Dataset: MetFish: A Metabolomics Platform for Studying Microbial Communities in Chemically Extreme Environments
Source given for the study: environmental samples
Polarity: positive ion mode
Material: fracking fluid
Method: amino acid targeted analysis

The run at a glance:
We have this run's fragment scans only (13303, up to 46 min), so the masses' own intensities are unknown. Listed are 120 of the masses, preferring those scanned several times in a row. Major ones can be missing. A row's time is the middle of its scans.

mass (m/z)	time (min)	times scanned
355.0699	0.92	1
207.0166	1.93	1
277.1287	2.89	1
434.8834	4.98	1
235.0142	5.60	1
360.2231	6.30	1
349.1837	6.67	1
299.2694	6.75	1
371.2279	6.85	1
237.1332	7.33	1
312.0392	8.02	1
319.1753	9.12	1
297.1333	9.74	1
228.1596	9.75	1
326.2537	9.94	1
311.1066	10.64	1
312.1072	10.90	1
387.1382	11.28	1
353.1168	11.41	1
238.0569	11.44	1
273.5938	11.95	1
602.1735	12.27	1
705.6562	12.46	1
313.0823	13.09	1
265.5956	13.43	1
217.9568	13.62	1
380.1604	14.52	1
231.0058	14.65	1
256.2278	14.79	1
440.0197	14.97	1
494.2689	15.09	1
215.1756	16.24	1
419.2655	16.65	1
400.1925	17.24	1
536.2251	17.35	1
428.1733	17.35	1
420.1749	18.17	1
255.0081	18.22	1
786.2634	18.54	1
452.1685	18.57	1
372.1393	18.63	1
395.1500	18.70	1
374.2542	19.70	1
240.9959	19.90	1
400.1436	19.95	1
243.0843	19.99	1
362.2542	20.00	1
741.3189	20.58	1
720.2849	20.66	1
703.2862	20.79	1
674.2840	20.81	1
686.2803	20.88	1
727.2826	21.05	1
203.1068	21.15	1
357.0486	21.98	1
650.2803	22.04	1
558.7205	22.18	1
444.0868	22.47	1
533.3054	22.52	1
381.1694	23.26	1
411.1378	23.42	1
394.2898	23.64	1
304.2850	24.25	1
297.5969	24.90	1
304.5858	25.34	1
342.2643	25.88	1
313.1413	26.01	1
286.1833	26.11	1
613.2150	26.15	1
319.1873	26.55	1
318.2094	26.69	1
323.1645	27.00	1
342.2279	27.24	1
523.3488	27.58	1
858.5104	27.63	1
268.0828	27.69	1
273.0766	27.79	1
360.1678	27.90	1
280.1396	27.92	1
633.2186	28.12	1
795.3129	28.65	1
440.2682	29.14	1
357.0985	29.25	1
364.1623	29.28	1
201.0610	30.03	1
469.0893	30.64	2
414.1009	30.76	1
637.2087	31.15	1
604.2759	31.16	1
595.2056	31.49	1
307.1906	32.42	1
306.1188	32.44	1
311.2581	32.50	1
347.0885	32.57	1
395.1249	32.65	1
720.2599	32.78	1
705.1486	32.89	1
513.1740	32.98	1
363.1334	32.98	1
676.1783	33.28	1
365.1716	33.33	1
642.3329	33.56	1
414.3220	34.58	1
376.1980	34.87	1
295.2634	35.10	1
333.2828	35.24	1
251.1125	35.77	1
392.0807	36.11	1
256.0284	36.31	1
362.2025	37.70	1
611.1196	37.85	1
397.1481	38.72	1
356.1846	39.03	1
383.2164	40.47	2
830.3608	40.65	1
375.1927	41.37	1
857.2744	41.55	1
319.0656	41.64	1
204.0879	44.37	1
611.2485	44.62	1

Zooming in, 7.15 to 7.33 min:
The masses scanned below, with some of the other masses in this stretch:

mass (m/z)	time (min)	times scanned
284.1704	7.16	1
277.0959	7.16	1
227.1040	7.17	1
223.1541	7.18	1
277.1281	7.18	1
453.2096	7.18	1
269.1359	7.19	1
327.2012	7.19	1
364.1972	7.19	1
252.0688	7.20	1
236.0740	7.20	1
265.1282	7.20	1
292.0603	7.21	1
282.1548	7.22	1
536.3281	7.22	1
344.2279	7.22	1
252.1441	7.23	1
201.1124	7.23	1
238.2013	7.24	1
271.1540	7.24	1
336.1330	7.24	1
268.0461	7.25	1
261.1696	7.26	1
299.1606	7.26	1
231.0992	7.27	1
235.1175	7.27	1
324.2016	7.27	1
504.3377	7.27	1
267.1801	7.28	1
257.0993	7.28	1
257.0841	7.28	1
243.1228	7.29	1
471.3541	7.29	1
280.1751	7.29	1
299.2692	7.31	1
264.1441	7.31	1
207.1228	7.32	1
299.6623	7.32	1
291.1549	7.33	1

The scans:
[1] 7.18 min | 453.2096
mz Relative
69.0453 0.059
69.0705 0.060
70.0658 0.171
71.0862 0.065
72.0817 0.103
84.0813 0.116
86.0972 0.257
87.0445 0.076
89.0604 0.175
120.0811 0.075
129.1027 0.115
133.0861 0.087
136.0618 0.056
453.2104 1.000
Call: Losses from the precursor: C12H20O10 to 129.1027. By mass alone: 129.1027 C6H13N2O+, 120.0811 C8H10N+, 89.0604 C4H9O2+, 87.0445 C4H7O2+, 86.0972 C5H12N+, 84.0813 C5H10N+, 72.0817 C4H10N+, 71.0862 C5H11+, 70.0658 C4H8N+, 69.0705 C5H9+, 69.0453 C3H5N2+. Ranked ion formulas (unconfirmed): C19H29N6O7+, score 0.23.

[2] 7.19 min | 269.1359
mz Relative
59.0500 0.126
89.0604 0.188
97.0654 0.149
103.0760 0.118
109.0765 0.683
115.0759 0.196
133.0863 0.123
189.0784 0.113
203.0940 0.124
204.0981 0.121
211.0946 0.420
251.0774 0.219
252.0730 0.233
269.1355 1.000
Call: By mass alone: 115.0759 C6H11O2+, 109.0765 C6H9N2+, 103.0760 C5H11O2+, 97.0654 C6H9O+, 89.0604 C4H9O2+, 59.0500 C3H7O+.

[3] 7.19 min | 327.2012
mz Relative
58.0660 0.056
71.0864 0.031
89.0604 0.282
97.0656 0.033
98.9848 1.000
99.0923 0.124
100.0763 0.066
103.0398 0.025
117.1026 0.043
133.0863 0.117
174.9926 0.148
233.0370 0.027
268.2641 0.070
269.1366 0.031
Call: Tentative composition C14H31O8+. This ion alone may not settle the call. Some main peaks are unassigned, so the spectrum may be mixed.

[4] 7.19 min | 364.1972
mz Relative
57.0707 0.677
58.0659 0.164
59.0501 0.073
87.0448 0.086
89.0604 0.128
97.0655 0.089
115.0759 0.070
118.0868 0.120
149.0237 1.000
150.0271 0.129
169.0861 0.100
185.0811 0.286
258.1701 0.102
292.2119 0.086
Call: C16H30NO8+; most likely C16H26O8 as [M+NH4]+. No structure assigned. Estimated probability 0.79.
Peaks:
  m/z 57.0707 C4H9+
  m/z 59.0501 C3H7O+
  m/z 87.0448 C4H7O2+
  m/z 89.0604 C4H9O2+
  m/z 97.0655 C6H9O+
  m/z 115.0759 C6H11O2+
  m/z 149.0237 C8H5O3+
  m/z 169.0861 C9H13O3+
  m/z 185.0811 C9H13O4+

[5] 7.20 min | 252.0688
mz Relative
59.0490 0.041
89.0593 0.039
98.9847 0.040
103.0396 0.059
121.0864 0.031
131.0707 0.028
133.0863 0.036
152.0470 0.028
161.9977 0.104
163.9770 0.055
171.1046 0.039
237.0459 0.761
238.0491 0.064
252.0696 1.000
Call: C12H14NO3S+; most likely C12H13NO3S as [M+H]+. No structure assigned. Estimated probability 0.95. Class: Naphthalenes.
Peaks:
  m/z 59.0490 C3H7O+
  m/z 103.0396 C4H7O3+
  m/z 237.0459 C11H11NO3S+•
  m/z 252.0696 C12H14NO3S+ precursor
Chance of each structure for C12H13NO3S [M+H]+:
  50% Dansyl acid, CN(C)c1cccc2c(S(=O)(=O)O)cccc12
  4% 5-(dimethylamino)-2-naphthalenesulfonic acid, CN(C)c1cccc2cc(S(=O)(=O)O)ccc12
  46% none of these

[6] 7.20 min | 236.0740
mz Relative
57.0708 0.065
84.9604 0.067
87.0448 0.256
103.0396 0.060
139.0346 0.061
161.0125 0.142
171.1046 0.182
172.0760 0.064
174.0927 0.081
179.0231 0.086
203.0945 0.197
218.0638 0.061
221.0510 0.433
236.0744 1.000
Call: Ion formula C12H14NO2S+; adduct and structure open. Estimated probability 0.99. Class: Naphthalenes.
Peaks:
  m/z 57.0708 C4H9+
  m/z 87.0448 C4H7O2+
  m/z 172.0760 C11H10NO+
  m/z 203.0945 C12H13NO2+•
  m/z 218.0638 C12H12NOS+
  m/z 221.0510 C11H11NO2S+•
  m/z 236.0744 C12H14NO2S+ precursor

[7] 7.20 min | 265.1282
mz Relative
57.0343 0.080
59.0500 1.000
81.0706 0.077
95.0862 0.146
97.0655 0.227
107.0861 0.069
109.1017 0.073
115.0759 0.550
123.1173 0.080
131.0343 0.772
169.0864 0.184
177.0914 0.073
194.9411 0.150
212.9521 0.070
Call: C11H21O7+; most likely C11H20O7 as [M+H]+. No structure assigned. Estimated probability 0.77.
Peaks:
  m/z 57.0343 C3H5O+
  m/z 59.0500 C3H7O+
  m/z 81.0706 C6H9+
  m/z 95.0862 C7H11+
  m/z 97.0655 C6H9O+
  m/z 107.0861 C8H11+
  m/z 109.1017 C8H13+
  m/z 115.0759 C6H11O2+
  m/z 123.1173 C9H15+
  m/z 131.0343 C5H7O4+
  m/z 169.0864 C9H13O3+

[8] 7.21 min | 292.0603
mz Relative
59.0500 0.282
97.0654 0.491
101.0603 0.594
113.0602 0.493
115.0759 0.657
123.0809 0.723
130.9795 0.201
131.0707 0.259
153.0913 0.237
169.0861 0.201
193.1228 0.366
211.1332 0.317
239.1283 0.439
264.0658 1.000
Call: Losses from the precursor: CO to 264.0658. Ranked ion formulas (unconfirmed): C9H14N3O6S+, score 0.78. Top candidate: [M+H]+ of C9H13N3O6S. Assuming C9H14N3O6S+: fragments: 264.0658 C8H14N3O5S+, 131.0707 C6H11O3+, 130.9795 C4H3O3S+, 123.0809 C8H11O+, 115.0759 C6H11O2+, 113.0602 C6H9O2+, 101.0603 C5H9O2+, 97.0654 C6H9O+, 59.0500 C3H7O+.

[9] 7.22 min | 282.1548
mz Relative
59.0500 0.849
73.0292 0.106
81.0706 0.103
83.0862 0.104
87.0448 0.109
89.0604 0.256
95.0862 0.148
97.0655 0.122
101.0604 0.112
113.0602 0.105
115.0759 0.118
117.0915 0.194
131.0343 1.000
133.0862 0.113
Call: Comes out with scan 7, and the two masses fit one molecule, C11H20O7, as [M+H]+ there and [M+NH4]+ here. The ion is then C11H24NO7+.
Peaks:
  m/z 59.0500 C3H7O+
  m/z 73.0292 C3H5O2+
  m/z 81.0706 C6H9+
  m/z 83.0862 C6H11+
  m/z 87.0448 C4H7O2+
  m/z 89.0604 C4H9O2+
  m/z 95.0862 C7H11+
  m/z 97.0655 C6H9O+
  m/z 101.0604 C5H9O2+
  m/z 113.0602 C6H9O2+
  m/z 115.0759 C6H11O2+
  m/z 117.0915 C6H13O2+
  m/z 131.0343 C5H7O4+
  m/z 133.0862 C6H13O3+

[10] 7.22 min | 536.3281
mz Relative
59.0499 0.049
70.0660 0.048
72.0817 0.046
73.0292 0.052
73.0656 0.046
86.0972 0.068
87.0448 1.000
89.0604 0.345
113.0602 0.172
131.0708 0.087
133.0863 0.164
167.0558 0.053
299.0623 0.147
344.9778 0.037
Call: C22H50NO13+; most likely C22H46O13 as [M+NH4]+. No structure assigned. Estimated probability 0.81.
Peaks:
  m/z 59.0499 C3H7O+
  m/z 73.0292 C3H5O2+
  m/z 73.0656 C4H9O+
  m/z 87.0448 C4H7O2+
  m/z 89.0604 C4H9O2+
  m/z 113.0602 C6H9O2+
  m/z 131.0708 C6H11O3+
  m/z 133.0863 C6H13O3+
  m/z 167.0558 C5H11O6+

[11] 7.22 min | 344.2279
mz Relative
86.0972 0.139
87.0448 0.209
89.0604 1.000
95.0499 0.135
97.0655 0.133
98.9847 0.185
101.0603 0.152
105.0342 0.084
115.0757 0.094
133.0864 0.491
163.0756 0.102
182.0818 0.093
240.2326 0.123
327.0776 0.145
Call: C14H30O8, seen as [M+NH4]+; assigned to heptaethylene glycol, OCCOCCOCCOCCOCCOCCOCCO. Estimated probability 0.92.
Peaks:
  m/z 87.0448 C4H7O2+
  m/z 89.0604 C4H9O2+
  m/z 95.0499 C6H7O+
  m/z 97.0655 C6H9O+
  m/z 101.0603 C5H9O2+
  m/z 105.0342 C7H5O+
  m/z 115.0757 C6H11O2+
  m/z 133.0864 C6H13O3+
  m/z 163.0756 C10H11O2+
  m/z 182.0818 C9H12NO3+
Chance of each structure for C14H30O8 [M+NH4]+:
  92% heptaethylene glycol, OCCOCCOCCOCCOCCOCCOCCO
  8% none of these

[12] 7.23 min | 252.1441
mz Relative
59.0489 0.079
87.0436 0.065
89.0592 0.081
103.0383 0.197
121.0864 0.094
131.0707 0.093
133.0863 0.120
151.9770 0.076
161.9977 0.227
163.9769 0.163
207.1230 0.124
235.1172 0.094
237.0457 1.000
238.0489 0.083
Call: Tentative composition C10H22NO6+. This ion alone may not settle the call.

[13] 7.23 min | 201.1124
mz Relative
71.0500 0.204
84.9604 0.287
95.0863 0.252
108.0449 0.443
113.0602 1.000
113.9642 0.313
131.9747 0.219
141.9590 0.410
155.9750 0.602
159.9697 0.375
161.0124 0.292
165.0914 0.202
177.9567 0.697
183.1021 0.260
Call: Ion formula C10H17O4+; adduct and structure open.

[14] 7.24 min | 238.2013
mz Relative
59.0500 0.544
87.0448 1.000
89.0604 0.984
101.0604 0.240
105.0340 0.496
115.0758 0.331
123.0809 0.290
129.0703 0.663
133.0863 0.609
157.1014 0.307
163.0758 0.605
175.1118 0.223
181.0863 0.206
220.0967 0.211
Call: Unassigned.

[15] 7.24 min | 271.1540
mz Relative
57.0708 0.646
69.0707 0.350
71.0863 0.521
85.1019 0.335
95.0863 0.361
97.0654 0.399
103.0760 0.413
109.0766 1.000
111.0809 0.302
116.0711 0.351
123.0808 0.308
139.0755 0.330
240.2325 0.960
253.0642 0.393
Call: By mass alone: 123.0808 C8H11O+, 111.0809 C7H11O+, 109.0766 C6H9N2+, 103.0760 C5H11O2+, 97.0654 C6H9O+, 95.0863 C7H11+, 85.1019 C6H13+, 71.0863 C5H11+, 69.0707 C5H9+, 57.0708 C4H9+.

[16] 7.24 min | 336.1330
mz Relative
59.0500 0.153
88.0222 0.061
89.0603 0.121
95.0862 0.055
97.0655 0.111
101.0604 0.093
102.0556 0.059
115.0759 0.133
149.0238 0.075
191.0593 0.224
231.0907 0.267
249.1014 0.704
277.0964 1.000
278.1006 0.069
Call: By mass alone: 115.0759 C6H11O2+, 102.0556 C4H8NO2+, 101.0604 C5H9O2+, 97.0655 C6H9O+, 95.0862 C7H11+, 89.0603 C4H9O2+, 59.0500 C3H7O+.

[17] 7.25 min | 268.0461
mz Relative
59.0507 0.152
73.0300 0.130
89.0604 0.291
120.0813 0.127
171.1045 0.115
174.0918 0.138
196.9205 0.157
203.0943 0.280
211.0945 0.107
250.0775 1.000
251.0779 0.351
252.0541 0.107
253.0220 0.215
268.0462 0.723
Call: No confident match or formula.

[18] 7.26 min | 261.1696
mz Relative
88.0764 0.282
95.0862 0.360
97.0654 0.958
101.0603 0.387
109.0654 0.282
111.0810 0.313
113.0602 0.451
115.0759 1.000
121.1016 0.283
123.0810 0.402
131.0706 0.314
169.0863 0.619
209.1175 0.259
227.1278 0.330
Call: By mass alone: 115.0759 C6H11O2+, 113.0602 C6H9O2+, 111.0810 C7H11O+, 101.0603 C5H9O2+, 97.0654 C6H9O+, 95.0862 C7H11+, 88.0764 C4H10NO+.

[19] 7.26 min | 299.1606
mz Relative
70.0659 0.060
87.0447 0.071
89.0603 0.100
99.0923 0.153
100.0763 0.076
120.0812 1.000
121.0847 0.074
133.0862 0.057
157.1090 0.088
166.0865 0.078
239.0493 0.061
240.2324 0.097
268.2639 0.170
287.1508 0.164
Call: By mass alone: 157.1090 C6H13N4O+, 120.0812 C8H10N+, 100.0763 C5H10NO+, 99.0923 C5H11N2+, 89.0603 C4H9O2+, 87.0447 C4H7O2+, 70.0659 C4H8N+. Ranked ion formulas (unconfirmed): C14H23N2O5+, score 0.27.

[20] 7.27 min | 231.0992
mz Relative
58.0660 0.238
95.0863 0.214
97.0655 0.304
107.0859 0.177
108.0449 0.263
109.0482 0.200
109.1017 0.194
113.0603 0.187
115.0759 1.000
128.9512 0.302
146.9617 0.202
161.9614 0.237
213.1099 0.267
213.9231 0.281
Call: By mass alone: 115.0759 C6H11O2+, 113.0603 C6H9O2+, 109.1017 C8H13+, 108.0449 C6H6NO+, 107.0859 C8H11+, 97.0655 C6H9O+, 95.0863 C7H11+, 58.0660 C3H8N+.

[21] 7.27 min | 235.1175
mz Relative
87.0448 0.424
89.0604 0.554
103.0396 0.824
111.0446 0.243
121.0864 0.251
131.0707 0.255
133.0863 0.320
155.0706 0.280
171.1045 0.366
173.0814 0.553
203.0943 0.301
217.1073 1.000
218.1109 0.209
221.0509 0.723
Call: Tentative composition C10H19O6+. Estimated probability 0.76.
Peaks:
  m/z 87.0448 C4H7O2+
  m/z 89.0604 C4H9O2+
  m/z 103.0396 C4H7O3+
  m/z 111.0446 C6H7O2+
  m/z 121.0864 C5H13O3+
  m/z 131.0707 C6H11O3+
  m/z 133.0863 C6H13O3+
  m/z 155.0706 C8H11O3+
  m/z 173.0814 C8H13O4+
  m/z 217.1073 C10H17O5+

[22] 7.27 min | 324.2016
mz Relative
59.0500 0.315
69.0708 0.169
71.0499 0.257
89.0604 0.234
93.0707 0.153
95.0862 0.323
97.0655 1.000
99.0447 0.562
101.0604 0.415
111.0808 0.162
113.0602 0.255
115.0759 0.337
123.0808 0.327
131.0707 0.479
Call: C14H30NO7+; most likely C14H26O7 as [M+NH4]+. No structure assigned. Estimated probability 0.89.
Peaks:
  m/z 59.0500 C3H7O+
  m/z 69.0708 C5H9+
  m/z 71.0499 C4H7O+
  m/z 89.0604 C4H9O2+
  m/z 93.0707 C7H9+
  m/z 95.0862 C7H11+
  m/z 97.0655 C6H9O+
  m/z 99.0447 C5H7O2+
  m/z 101.0604 C5H9O2+
  m/z 111.0808 C7H11O+
  m/z 113.0602 C6H9O2+
  m/z 115.0759 C6H11O2+
  m/z 123.0808 C8H11O+
  m/z 131.0707 C6H11O3+

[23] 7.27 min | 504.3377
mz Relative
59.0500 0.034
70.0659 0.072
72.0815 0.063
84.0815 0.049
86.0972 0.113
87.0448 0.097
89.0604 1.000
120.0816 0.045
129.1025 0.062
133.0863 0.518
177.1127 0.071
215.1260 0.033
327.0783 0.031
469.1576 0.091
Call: Tentatively CCOCCOCCOCCOCCOCCOCCOCCOCCOCCOCCO (C22H46O11, [M+NH4]+). Estimated probability 0.59. Class: Organooxygen compounds.
Peaks:
  m/z 87.0448 C4H7O2+
  m/z 89.0604 C4H9O2+
  m/z 133.0863 C6H13O3+
  m/z 177.1127 C8H17O4+
Chance of each structure for C22H46O11 [M+NH4]+:
  59% CCOCCOCCOCCOCCOCCOCCOCCOCCOCCOCCO
  3% OCCOCCOCCOCCOCCCCOCCOCCOCCOCCOCCO
  38% none of these

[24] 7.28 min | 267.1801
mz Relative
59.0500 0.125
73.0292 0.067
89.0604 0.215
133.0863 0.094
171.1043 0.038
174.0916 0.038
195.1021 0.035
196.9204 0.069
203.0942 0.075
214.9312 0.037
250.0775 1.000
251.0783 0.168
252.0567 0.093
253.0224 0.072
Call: By mass alone: 133.0863 C6H13O3+, 89.0604 C4H9O2+, 59.0500 C3H7O+.

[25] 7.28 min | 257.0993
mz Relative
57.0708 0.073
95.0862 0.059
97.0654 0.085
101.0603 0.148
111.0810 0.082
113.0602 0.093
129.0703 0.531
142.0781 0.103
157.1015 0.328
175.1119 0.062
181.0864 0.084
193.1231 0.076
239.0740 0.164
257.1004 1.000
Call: Tentative composition C10H18NaO6+. This ion alone may not settle the call. Estimated probability 0.73.
Peaks:
  m/z 57.0708 C4H9+
  m/z 95.0862 C7H11+
  m/z 97.0654 C6H9O+
  m/z 101.0603 C5H9O2+
  m/z 111.0810 C7H11O+
  m/z 113.0602 C6H9O2+
  m/z 129.0703 C10H9+
  m/z 181.0864 C10H13O3+
  m/z 257.1004 C10H18NaO6+ precursor

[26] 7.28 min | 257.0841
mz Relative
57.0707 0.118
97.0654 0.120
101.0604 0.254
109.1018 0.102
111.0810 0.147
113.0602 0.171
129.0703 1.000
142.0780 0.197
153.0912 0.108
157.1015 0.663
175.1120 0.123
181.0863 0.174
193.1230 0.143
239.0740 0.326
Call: Tentative composition C12H17O4S+. Estimated probability 0.59.
Peaks:
  m/z 57.0707 C4H9+
  m/z 97.0654 C6H9O+
  m/z 101.0604 C5H9O2+
  m/z 109.1018 C8H13+
  m/z 111.0810 C7H11O+
  m/z 113.0602 C6H9O2+
  m/z 129.0703 C10H9+
  m/z 142.0780 C11H10+•
  m/z 153.0912 C9H13O2+
  m/z 157.1015 C12H13+
  m/z 175.1120 C12H15O+
  m/z 181.0863 C10H13O3+
  m/z 193.1230 C12H17O2+
  m/z 239.0740 C12H15O3S+

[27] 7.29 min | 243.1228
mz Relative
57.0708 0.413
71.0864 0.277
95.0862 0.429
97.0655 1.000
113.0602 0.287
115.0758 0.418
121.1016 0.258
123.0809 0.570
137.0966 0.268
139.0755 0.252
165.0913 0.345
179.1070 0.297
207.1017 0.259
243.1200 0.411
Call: Level 4: C12H18O5 | [M+H]+.
Peaks:
  m/z 57.0708 C4H9+
  m/z 71.0864 C5H11+
  m/z 95.0862 C7H11+
  m/z 97.0655 C6H9O+
  m/z 113.0602 C6H9O2+
  m/z 115.0758 C6H11O2+
  m/z 121.1016 C9H13+
  m/z 123.0809 C8H11O+
  m/z 137.0966 C9H13O+
  m/z 139.0755 C8H11O2+
  m/z 165.0913 C10H13O2+
  m/z 179.1070 C11H15O2+
  m/z 207.1017 C12H15O3+

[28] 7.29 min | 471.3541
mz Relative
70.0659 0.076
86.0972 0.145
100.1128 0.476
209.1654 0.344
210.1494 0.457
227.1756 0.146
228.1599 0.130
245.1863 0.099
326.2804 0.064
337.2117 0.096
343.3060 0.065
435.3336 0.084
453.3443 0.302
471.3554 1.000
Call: Tentatively NCCCCCCNC(=O)CCCCC(=O)NCCCCCCNC(=O)CCCCC(=O)O or a related isomer (C24H46N4O5, [M+H]+). Estimated probability 0.51.
Peaks:
  m/z 70.0659 C4H8N+
  m/z 86.0972 C5H12N+
  m/z 100.1128 C6H14N+
  m/z 209.1654 C12H21N2O+
  m/z 210.1494 C12H20NO2+
  m/z 227.1756 C12H23N2O2+
  m/z 228.1599 C12H22NO3+
  m/z 245.1863 C12H25N2O3+
  m/z 435.3336 C24H43N4O3+
  m/z 453.3443 C24H45N4O4+
  m/z 471.3554 C24H47N4O5+ precursor
Chance of each structure for C24H46N4O5 [M+H]+:
  40% NCCCCCCNC(=O)CCCCC(=O)NCCCCCCNC(=O)CCCCC(=O)O
  60% none of these

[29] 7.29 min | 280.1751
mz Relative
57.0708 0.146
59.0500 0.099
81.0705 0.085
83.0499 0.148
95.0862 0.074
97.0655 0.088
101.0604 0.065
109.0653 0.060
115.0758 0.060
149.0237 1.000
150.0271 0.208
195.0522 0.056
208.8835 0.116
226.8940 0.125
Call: Tentative composition C12H26NO6+. This ion alone may not settle the call.

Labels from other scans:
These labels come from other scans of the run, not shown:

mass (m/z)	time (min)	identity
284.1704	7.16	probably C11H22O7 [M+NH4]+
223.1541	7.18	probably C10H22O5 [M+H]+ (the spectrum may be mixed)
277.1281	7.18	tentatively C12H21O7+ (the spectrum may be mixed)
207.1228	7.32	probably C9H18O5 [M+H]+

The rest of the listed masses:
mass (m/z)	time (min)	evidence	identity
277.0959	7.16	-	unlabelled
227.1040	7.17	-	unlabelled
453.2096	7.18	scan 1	unlabelled
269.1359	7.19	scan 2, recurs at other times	unlabelled (perhaps background, or a peak's tail)
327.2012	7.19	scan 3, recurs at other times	tentatively C14H31O8+ (the spectrum may be mixed) (perhaps background, or a peak's tail)
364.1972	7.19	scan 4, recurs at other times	probably C16H26O8 [M+NH4]+ (perhaps background, or a peak's tail)
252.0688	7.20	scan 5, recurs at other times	probably C12H13NO3S [M+H]+ (perhaps background, or a peak's tail)
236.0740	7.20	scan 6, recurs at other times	C12H14NO2S+ (perhaps background, or a peak's tail)
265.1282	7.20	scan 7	probably C11H20O7 [M+H]+
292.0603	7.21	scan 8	unlabelled
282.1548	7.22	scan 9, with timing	probably [M+NH4]+ of the molecule that gives 265.1282 (C11H20O7)
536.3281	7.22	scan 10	probably C22H46O13 [M+NH4]+
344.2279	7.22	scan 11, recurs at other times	heptaethylene glycol, C14H30O8 [M+NH4]+, usually a lab contaminant (perhaps background, or a peak's tail)
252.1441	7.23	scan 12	tentatively C10H22NO6+
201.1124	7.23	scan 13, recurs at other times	probably C10H17O4+ (perhaps background, or a peak's tail)
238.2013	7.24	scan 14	unlabelled
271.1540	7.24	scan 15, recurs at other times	unlabelled (perhaps background, or a peak's tail)
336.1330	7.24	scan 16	unlabelled
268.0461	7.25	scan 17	unlabelled
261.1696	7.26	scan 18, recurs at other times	unlabelled (perhaps background, or a peak's tail)
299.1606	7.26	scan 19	unlabelled
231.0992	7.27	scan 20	unlabelled
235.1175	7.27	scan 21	tentatively C10H19O6+
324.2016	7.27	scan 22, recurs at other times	probably C14H26O7 [M+NH4]+ (perhaps background, or a peak's tail)
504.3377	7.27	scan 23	tentatively CCOCCOCCOCCOCCOCCOCCOCCOCCOCCOCCO, C22H46O11 [M+NH4]+, usually a lab contaminant
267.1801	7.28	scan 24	unlabelled
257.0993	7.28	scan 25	tentatively C10H18NaO6+
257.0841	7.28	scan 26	tentatively C12H17O4S+
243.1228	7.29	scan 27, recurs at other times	probably C12H18O5 [M+H]+ (perhaps background, or a peak's tail)
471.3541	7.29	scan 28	tentatively NCCCCCCNC(=O)CCCCC(=O)NCCCCCCNC(=O)CCCCC(=O)O or an isomer, C24H46N4O5 [M+H]+, usually a lab contaminant
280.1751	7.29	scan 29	tentatively C12H26NO6+
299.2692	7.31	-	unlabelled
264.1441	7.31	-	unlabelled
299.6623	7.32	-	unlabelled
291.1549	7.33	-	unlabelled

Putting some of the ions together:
- At 7.20 min, 2 masses probably come from one molecule, C11H20O7: 265.1282 [M+H]+ and 282.1548 [M+NH4]+.